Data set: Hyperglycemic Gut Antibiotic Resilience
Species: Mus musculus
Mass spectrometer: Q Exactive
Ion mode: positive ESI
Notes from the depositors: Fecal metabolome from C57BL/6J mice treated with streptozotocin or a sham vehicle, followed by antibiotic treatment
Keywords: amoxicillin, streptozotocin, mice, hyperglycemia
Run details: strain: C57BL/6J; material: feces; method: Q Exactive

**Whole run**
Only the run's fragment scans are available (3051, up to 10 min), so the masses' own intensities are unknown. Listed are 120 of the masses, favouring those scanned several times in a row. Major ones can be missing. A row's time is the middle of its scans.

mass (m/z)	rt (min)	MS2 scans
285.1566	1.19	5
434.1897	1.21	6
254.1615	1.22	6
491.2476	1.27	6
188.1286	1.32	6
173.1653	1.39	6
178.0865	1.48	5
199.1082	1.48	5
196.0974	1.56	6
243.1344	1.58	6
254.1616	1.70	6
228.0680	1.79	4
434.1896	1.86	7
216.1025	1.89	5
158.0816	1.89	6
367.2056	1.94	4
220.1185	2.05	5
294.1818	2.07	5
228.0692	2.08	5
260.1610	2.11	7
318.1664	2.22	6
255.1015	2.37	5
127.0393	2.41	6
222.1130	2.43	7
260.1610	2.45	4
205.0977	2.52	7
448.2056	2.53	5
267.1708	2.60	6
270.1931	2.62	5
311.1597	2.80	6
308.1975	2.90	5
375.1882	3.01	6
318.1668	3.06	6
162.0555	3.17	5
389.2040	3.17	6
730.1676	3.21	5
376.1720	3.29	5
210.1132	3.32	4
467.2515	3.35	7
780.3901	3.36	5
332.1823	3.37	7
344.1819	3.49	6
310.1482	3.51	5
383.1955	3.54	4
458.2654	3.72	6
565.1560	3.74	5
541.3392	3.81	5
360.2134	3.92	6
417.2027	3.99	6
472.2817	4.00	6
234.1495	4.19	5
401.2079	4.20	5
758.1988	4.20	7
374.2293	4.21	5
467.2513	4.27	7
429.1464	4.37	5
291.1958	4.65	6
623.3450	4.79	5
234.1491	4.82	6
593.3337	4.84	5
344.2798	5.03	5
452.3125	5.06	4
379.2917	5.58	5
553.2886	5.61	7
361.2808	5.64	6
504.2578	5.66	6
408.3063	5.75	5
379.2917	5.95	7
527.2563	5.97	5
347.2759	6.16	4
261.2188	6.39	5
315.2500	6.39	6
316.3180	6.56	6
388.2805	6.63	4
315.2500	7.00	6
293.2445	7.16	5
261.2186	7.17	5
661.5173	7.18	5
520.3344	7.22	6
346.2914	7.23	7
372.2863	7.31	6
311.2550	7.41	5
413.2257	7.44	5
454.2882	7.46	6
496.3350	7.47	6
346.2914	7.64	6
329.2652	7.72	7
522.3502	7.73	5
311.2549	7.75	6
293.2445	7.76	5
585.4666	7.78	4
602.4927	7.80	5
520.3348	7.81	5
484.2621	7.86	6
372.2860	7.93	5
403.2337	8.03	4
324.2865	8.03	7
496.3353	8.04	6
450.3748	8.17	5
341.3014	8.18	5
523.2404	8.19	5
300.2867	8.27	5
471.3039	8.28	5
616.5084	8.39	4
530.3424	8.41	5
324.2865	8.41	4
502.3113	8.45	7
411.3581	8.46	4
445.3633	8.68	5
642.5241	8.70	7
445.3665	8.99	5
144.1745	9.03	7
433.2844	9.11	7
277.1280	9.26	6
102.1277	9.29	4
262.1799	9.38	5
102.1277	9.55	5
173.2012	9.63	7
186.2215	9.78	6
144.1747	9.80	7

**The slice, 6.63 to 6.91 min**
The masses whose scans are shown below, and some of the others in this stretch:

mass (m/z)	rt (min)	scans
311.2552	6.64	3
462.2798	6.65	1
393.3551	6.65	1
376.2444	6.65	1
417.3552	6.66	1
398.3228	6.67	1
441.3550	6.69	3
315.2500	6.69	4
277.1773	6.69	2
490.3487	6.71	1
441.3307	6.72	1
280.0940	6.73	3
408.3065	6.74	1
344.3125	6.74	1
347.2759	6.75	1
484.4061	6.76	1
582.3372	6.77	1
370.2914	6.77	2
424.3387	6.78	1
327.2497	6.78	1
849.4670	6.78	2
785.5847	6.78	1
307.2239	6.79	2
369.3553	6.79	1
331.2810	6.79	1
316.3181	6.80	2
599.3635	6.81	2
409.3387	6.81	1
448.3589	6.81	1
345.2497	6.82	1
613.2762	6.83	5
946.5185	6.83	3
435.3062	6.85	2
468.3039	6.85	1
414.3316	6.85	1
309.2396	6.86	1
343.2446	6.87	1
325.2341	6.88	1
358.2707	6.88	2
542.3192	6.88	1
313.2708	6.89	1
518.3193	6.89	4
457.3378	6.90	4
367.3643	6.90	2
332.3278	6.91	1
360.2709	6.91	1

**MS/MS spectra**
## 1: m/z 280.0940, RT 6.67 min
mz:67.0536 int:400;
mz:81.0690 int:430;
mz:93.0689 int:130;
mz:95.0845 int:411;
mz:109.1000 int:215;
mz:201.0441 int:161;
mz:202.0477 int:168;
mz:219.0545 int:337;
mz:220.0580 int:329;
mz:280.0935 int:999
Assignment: Neutral losses: C6H6 to 202.0477. Candidate ion formulas, none certain: C12H14N3O5+, score 0.24. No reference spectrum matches.

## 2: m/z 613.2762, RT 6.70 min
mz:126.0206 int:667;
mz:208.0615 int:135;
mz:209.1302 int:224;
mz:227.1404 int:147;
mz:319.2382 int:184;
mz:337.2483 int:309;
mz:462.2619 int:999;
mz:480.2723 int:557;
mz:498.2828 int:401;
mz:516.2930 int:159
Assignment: [M+NH4]+ of C26H45NO10S2; a weak lead is 3-Sulfocholyltaurine, CC(CCC(=O)NCCS(=O)(=O)O)C1CCC2C3C(O)CC4CC(OS(=O)(=O)O)CCC4(C)C3CC(O)C12C or something close to it. Estimated probability 0.52. Likely class: Steroids and steroid derivatives.
Structure candidates for C26H45NO10S2 [M+NH4]+, most likely first:
- 3-Sulfocholyltaurine, CC(CCC(=O)NCCS(=O)(=O)O)C1CCC2C3C(O)CC4CC(OS(=O)(=O)O)CCC4(C)C3CC(O)C12C 0.26
- CC(CCC(=O)NCCS(=O)(=O)O)C1CCC2C3C(OS(=O)(=O)O)CC4CC(O)CCC4(C)C3CC(O)C12C 0.16
- something else 0.58

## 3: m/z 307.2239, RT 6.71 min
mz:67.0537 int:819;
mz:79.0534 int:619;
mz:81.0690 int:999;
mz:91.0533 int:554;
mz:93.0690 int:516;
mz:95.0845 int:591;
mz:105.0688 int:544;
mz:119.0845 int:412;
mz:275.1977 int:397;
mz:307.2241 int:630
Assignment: Neutral losses: CH4O to 275.1977. Ion formula C19H31O3+; adduct and structure open. This scan alone may not settle the call. Estimated probability 0.98.

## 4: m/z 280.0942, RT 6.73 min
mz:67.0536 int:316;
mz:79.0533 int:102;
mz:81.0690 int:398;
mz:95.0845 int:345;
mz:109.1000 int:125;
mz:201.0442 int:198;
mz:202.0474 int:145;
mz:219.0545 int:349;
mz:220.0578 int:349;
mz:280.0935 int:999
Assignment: Neutral losses: C6H6 to 202.0474. Candidate ion formulas, none certain: C12H14N3O5+, score 0.17. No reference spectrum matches.

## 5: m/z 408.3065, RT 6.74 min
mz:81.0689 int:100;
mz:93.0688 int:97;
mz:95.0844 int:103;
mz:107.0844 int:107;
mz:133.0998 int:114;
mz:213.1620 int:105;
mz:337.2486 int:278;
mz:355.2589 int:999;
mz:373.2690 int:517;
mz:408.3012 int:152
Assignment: Neutral losses: H2O + NH3 to 373.2690. Fragments: 355.2589 C24H35O2+, 337.2486 C24H33O+, 213.1620 C16H21+, 133.0998 C10H13+, 107.0844 C8H11+, 95.0844 C7H11+. [M+NH4]+ of C24H38O4; a weak lead is 7alpha-hydroxy-3-oxo-5beta-cholan-24-oate, CC(CCC(=O)O)C1CCC2C3C(O)CC4CC(=O)CCC4(C)C3CCC12C or something close to it. Estimated probability 0.66. Likely class: Steroids and steroid derivatives.

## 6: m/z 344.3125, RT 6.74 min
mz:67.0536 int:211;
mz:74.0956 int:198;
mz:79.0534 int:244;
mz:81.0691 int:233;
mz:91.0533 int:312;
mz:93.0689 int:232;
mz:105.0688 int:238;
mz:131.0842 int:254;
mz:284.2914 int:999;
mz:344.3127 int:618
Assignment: Ion C20H42NO3+, likely [M+H]+ of C20H41NO3; structure open. Estimated probability 0.99.

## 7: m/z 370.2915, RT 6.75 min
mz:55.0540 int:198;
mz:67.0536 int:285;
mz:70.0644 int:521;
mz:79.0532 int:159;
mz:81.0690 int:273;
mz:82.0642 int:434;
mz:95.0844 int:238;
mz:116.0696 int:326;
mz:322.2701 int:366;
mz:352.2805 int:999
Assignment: Ion formula C21H40NO4+; adduct and structure open. Estimated probability 1.00.

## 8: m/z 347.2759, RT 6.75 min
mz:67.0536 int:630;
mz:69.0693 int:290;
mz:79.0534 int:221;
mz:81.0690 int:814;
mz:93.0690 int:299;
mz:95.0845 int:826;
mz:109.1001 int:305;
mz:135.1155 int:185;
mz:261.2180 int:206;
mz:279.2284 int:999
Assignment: Ion formula probably C19H39O5+. The call may need more than this one scan. Estimated probability 0.62.

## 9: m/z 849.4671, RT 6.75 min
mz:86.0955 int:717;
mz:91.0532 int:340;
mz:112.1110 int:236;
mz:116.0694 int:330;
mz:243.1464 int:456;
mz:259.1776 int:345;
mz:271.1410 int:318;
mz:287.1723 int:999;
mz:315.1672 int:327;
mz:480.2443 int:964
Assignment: Ion formula probably C45H65N6O10+. Estimated probability 0.52.

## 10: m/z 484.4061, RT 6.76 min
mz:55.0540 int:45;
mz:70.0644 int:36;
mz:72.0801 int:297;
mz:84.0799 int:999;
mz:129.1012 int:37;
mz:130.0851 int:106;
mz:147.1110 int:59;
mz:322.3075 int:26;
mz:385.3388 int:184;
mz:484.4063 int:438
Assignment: Ion C27H54N3O4+, likely [M+H]+ of C27H53N3O4; structure open. Estimated probability 0.84. Likely class: Carboxylic acids and derivatives. This scan alone may not settle the call.

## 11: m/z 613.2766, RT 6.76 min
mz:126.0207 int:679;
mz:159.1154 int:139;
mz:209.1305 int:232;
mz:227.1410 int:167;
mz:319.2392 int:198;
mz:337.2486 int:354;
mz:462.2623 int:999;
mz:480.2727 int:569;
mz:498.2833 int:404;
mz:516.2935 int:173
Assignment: [M+NH4]+ of C26H45NO10S2; a weak lead is 3-Sulfocholyltaurine, CC(CCC(=O)NCCS(=O)(=O)O)C1CCC2C3C(O)CC4CC(OS(=O)(=O)O)CCC4(C)C3CC(O)C12C or something close to it. Estimated probability 0.52. Likely class: Steroids and steroid derivatives.
Structure candidates for C26H45NO10S2 [M+NH4]+, most likely first:
- 3-Sulfocholyltaurine, CC(CCC(=O)NCCS(=O)(=O)O)C1CCC2C3C(O)CC4CC(OS(=O)(=O)O)CCC4(C)C3CC(O)C12C 0.26
- CC(CCC(=O)NCCS(=O)(=O)O)C1CCC2C3C(OS(=O)(=O)O)CC4CC(O)CCC4(C)C3CC(O)C12C 0.16
- something else 0.58

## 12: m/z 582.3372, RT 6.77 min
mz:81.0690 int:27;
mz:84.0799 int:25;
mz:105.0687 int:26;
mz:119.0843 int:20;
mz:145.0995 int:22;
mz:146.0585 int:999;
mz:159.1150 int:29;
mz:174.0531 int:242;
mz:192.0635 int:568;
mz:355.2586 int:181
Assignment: Fragments: 174.0531 C10H8NO2+, 146.0585 C9H8NO+. Ion C34H48NO7+, likely [M+H]+ of C34H47NO7; structure open. Estimated probability 0.98.
Structure candidates for C34H47NO7 [M+H]+, most likely first:
- CC(CCC(=O)O)C1CCC2C3C(O)CC4CC(OC(=O)CC5C(=O)Nc6ccccc65)CCC4(C)C3CC(O)C12C (in silico) 0.17
- something else 0.83

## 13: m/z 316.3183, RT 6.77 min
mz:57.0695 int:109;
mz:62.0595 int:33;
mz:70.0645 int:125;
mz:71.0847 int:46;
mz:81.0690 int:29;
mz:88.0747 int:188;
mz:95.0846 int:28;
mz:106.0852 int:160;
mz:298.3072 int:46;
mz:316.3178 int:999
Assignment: Fragment formulas: 71.0847 C5H11+, 57.0695 C4H9+. Ion formula C19H42NO2+; adduct and structure open. Estimated probability 1.00.

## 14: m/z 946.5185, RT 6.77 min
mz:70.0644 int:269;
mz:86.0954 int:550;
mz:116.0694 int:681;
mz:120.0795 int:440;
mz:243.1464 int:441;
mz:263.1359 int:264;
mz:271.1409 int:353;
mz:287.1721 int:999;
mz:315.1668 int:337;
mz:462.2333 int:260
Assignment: Low-mass fragments fit 116.0694 C5H10NO2+, 86.0954 C5H12N+, 70.0644 C4H8N+. No formula scored well. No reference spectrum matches.

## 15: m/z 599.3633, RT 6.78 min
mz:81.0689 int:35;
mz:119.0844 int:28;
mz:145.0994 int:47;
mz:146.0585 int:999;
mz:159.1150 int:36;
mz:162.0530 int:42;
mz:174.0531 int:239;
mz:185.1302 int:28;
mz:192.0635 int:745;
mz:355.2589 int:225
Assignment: Comes out with scan 12, and together they fit one molecule, C34H47NO7, as [M+H]+ there and [M+NH4]+ here. So this ion is probably C34H51N2O7+.
Structure candidates for C34H47NO7 [M+NH4]+, most likely first:
- CC(CCC(=O)O)C1CCC2C3C(O)CC4CC(OC(=O)CC5C(=O)Nc6ccccc65)CCC4(C)C3CC(O)C12C (in silico) 0.12
- something else 0.88

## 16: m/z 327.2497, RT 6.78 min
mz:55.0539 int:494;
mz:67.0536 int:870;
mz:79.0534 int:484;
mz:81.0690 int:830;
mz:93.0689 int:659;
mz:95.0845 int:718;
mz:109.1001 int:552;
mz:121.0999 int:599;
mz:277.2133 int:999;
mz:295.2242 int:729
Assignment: Neutral losses: CH4O to 295.2242. Ion formula probably C19H35O4+. Another ion of the same compound would help confirm this. Estimated probability 0.85.

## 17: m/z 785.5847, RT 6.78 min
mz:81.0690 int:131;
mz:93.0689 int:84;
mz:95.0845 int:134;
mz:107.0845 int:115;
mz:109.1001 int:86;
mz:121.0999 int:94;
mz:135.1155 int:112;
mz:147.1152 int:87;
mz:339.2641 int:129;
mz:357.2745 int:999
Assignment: Ion formula C48H81O8+; adduct and structure open. This scan alone may not settle the call. Estimated probability 0.94.

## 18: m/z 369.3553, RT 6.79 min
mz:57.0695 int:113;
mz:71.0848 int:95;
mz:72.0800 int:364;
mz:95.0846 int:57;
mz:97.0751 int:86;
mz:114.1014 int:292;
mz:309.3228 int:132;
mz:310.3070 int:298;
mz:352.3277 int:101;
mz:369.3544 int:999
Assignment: Neutral losses: NH3 to 352.3277. Ion C21H45N4O+, likely [M+H]+ of C21H44N4O; structure open. This scan alone may not settle the call. Estimated probability 0.87.
Structure candidates for C21H44N4O [M+H]+, most likely first:
- N-[4-(diaminomethylideneamino)butyl]hexadecanamide, CCCCCCCCCCCCCCCC(=O)NCCCCN=C(N)N 0.15
- something else 0.85

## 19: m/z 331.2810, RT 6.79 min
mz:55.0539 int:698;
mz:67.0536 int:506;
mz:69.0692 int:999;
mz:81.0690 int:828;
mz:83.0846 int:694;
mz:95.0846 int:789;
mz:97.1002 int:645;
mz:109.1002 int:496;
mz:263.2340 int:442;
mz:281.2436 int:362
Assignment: Ion C19H39O4+, likely [M+H]+ of C19H38O4; structure open. Estimated probability 1.00. Likely class: Fatty Acyls.
Structure candidates for C19H38O4 [M+H]+, most likely first:
- methyl 9,18-dihydroxyoctadecanoate, COC(=O)CCCCCCCC(O)CCCCCCCCCO 0.18
- methyl 10,18-dihydroxyoctadecanoate, COC(=O)CCCCCCCCC(O)CCCCCCCCO 0.16
- methyl 9,10-dihydroxyoctadecanoate, CCCCCCCCC(O)C(O)CCCCCCCC(=O)OC 0.04
- something else 0.62

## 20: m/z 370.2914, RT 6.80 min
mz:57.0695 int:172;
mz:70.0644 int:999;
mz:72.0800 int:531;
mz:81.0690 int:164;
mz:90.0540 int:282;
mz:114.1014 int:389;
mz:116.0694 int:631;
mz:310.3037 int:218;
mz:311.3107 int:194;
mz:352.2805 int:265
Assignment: Neutral losses: H2O to 352.2805. Ion formula C21H40NO4+; adduct and structure open. This scan alone may not settle the call. Estimated probability 0.91.

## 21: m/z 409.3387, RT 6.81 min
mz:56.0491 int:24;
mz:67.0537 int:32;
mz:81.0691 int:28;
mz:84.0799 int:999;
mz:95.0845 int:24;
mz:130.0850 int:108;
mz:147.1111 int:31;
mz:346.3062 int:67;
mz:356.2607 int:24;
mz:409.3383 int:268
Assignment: Ion C24H45N2O3+, likely [M+H]+ of C24H44N2O3; structure open. Estimated probability 0.98. Likely class: Carboxylic acids and derivatives.

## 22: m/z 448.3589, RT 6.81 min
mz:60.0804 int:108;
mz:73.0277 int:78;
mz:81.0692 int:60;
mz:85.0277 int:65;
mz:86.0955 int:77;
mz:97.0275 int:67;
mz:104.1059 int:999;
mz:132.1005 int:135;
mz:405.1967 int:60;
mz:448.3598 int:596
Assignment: Low-mass fragments fit 104.1059 C5H14NO+, 86.0955 C5H12N+, 73.0277 C3H5O2+, 60.0804 C3H10N+. Candidate ion formulas, none certain: C24H50NO6+, score 0.26. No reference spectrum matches.

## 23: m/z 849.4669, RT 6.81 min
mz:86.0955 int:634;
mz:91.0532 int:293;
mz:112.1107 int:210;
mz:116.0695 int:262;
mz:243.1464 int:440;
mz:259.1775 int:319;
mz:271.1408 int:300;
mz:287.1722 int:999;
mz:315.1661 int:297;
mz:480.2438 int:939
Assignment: Ion formula probably C45H65N6O10+. Estimated probability 0.52.

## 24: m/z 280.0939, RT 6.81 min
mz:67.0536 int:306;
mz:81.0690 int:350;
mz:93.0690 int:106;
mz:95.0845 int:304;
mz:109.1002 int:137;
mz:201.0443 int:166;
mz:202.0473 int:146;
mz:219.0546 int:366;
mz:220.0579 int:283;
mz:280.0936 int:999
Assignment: Neutral losses: C6H6 to 202.0473. Candidate ion formulas, none certain: C12H14N3O5+, score 0.29. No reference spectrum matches.

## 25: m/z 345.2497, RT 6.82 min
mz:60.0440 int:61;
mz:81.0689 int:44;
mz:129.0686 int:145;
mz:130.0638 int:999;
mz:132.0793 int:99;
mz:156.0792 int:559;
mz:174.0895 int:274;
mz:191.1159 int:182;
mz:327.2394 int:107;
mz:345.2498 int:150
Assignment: Neutral losses: H2O to 327.2394. Ion C21H33N2O2+, likely [M+H]+ of C21H32N2O2; structure open. Estimated probability 0.81. Likely class: Indoles and derivatives. This scan alone may not settle the call.
Structure candidates for C21H32N2O2 [M+H]+, most likely first:
- CCCCCCCCCC(=O)NC(CO)Cc1c[nH]c2ccccc12 (in silico) 0.17
- something else 0.83

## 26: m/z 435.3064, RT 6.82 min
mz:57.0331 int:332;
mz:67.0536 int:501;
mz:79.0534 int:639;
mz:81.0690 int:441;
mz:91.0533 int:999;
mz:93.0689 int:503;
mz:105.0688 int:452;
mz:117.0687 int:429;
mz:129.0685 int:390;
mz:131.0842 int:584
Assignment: Assigned product ions: 91.0533 C7H7+, 79.0534 C6H7+. Ion C26H43O5+, likely [M+H]+ of C26H42O5; structure open. Estimated probability 0.78.

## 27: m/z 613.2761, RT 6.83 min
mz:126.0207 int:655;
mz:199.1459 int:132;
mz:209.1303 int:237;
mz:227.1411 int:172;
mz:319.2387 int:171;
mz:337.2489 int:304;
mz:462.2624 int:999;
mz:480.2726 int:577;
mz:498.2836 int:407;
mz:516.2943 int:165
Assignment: [M+NH4]+ of C26H45NO10S2; a weak lead is 3-Sulfocholyltaurine, CC(CCC(=O)NCCS(=O)(=O)O)C1CCC2C3C(O)CC4CC(OS(=O)(=O)O)CCC4(C)C3CC(O)C12C or something close to it. Estimated probability 0.52.
Structure candidates for C26H45NO10S2 [M+NH4]+, most likely first:
- 3-Sulfocholyltaurine, CC(CCC(=O)NCCS(=O)(=O)O)C1CCC2C3C(O)CC4CC(OS(=O)(=O)O)CCC4(C)C3CC(O)C12C 0.26
- CC(CCC(=O)NCCS(=O)(=O)O)C1CCC2C3C(OS(=O)(=O)O)CC4CC(O)CCC4(C)C3CC(O)C12C 0.16
- something else 0.58

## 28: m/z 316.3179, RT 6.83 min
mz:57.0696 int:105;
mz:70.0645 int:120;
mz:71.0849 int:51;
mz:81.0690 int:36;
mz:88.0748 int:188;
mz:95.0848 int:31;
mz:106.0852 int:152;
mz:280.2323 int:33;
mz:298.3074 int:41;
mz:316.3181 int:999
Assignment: Ion formula C19H42NO2+; adduct and structure open. Estimated probability 1.00.

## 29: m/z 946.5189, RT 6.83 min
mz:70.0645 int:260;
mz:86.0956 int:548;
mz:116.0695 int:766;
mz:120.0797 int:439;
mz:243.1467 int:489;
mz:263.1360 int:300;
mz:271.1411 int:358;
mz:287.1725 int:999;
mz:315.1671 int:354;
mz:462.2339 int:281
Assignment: Low-mass fragments fit 116.0695 C5H10NO2+, 86.0956 C5H12N+, 70.0645 C4H8N+. No formula scored well. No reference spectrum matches.

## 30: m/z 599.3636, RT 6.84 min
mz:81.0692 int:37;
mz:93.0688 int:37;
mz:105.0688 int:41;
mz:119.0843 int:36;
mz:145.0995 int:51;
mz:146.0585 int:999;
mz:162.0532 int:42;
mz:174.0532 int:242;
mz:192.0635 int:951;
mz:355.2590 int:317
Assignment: Comes out with scan 12, and together they fit one molecule, C34H47NO7, as [M+H]+ there and [M+NH4]+ here. The ion is then C34H51N2O7+.
Structure candidates for C34H47NO7 [M+NH4]+, most likely first:
- CC(CCC(=O)O)C1CCC2C3C(O)CC4CC(OC(=O)CC5C(=O)Nc6ccccc65)CCC4(C)C3CC(O)C12C (in silico) 0.12
- something else 0.88

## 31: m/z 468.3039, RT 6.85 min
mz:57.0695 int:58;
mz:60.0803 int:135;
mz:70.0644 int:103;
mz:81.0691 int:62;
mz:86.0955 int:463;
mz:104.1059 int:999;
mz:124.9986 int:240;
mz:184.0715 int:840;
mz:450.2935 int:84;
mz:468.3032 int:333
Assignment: LPC 14:0, C22H47NO7P, [M]+ (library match). Compound class: lysophosphatidylcholine.

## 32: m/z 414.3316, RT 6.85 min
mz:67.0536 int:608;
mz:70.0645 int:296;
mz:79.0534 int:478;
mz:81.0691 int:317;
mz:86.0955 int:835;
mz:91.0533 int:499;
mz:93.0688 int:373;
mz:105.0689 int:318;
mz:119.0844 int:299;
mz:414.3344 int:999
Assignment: A weak lead: FA 22:6 ester of choline, C27H44NO2, [M]+. This scan alone may not settle the call. Estimated probability 0.57.

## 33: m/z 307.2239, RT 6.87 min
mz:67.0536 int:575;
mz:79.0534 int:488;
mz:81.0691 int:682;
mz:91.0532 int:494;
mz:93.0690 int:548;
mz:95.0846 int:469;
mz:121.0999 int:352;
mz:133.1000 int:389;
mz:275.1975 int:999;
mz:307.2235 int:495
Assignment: Neutral losses: CH4O to 275.1975. Ion formula probably C19H31O3+. This scan alone may not settle the call. Estimated probability 0.88.

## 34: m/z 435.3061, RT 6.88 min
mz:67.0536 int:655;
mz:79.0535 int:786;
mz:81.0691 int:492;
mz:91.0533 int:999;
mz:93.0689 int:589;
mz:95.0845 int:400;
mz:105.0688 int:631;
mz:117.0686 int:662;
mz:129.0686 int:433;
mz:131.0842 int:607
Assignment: Candidate ion formulas, none certain: C21H43N2O7+, score 0.20; C26H43O5+, score 0.09. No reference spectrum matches.

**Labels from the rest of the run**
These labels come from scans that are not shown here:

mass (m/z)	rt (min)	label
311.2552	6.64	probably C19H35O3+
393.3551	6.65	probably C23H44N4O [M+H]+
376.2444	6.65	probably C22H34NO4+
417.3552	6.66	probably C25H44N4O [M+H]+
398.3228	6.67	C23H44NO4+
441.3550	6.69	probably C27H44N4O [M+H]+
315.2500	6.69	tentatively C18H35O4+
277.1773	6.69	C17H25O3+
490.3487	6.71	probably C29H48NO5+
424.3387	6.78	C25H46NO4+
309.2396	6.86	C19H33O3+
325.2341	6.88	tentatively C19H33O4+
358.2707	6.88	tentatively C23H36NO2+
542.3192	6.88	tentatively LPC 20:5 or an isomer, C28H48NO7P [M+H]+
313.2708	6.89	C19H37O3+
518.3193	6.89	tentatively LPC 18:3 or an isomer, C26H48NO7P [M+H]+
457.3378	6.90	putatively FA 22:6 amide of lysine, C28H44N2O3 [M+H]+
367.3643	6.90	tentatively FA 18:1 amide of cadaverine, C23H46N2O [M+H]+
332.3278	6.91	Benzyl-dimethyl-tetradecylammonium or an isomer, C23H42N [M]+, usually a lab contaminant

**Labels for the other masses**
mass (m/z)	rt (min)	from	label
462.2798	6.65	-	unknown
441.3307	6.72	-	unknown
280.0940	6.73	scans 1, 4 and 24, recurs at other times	unknown (perhaps background, or a peak's tail)
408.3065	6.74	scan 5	tentatively 7alpha-hydroxy-3-oxo-5beta-cholan-24-oate or an isomer, C24H38O4 [M+NH4]+
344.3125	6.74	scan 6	probably C20H41NO3 [M+H]+
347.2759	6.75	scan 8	tentatively C19H39O5+
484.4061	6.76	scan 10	probably C27H53N3O4 [M+H]+
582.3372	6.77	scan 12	probably C34H47NO7 [M+H]+
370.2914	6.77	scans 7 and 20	C21H40NO4+
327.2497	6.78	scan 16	tentatively C19H35O4+
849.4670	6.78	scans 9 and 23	tentatively C45H65N6O10+
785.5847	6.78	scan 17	probably C48H81O8+
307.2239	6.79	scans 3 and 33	probably C19H31O3+
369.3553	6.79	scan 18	probably C21H44N4O [M+H]+
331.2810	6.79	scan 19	probably C19H38O4 [M+H]+
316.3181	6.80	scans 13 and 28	C19H42NO2+
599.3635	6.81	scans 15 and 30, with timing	probably [M+NH4]+ of the molecule that gives 582.3372 (C34H47NO7)
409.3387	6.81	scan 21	probably C24H44N2O3 [M+H]+
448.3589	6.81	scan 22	unknown
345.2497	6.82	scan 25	probably C21H32N2O2 [M+H]+
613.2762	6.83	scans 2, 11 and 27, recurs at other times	tentatively 3-Sulfocholyltaurine or an isomer, C26H45NO10S2 [M+NH4]+ (perhaps background, or a peak's tail)
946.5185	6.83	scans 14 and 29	unknown
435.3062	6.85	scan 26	probably C26H42O5 [M+H]+
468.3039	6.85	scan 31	putatively LPC 14:0, C22H47NO7P [M]+
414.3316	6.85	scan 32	tentatively FA 22:6 ester of choline, C27H44NO2 [M]+
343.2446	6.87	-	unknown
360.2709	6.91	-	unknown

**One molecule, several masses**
- At 6.77 min, 2 masses probably come from one molecule, C34H47NO7: 582.3372 [M+H]+ and 599.3635 [M+NH4]+.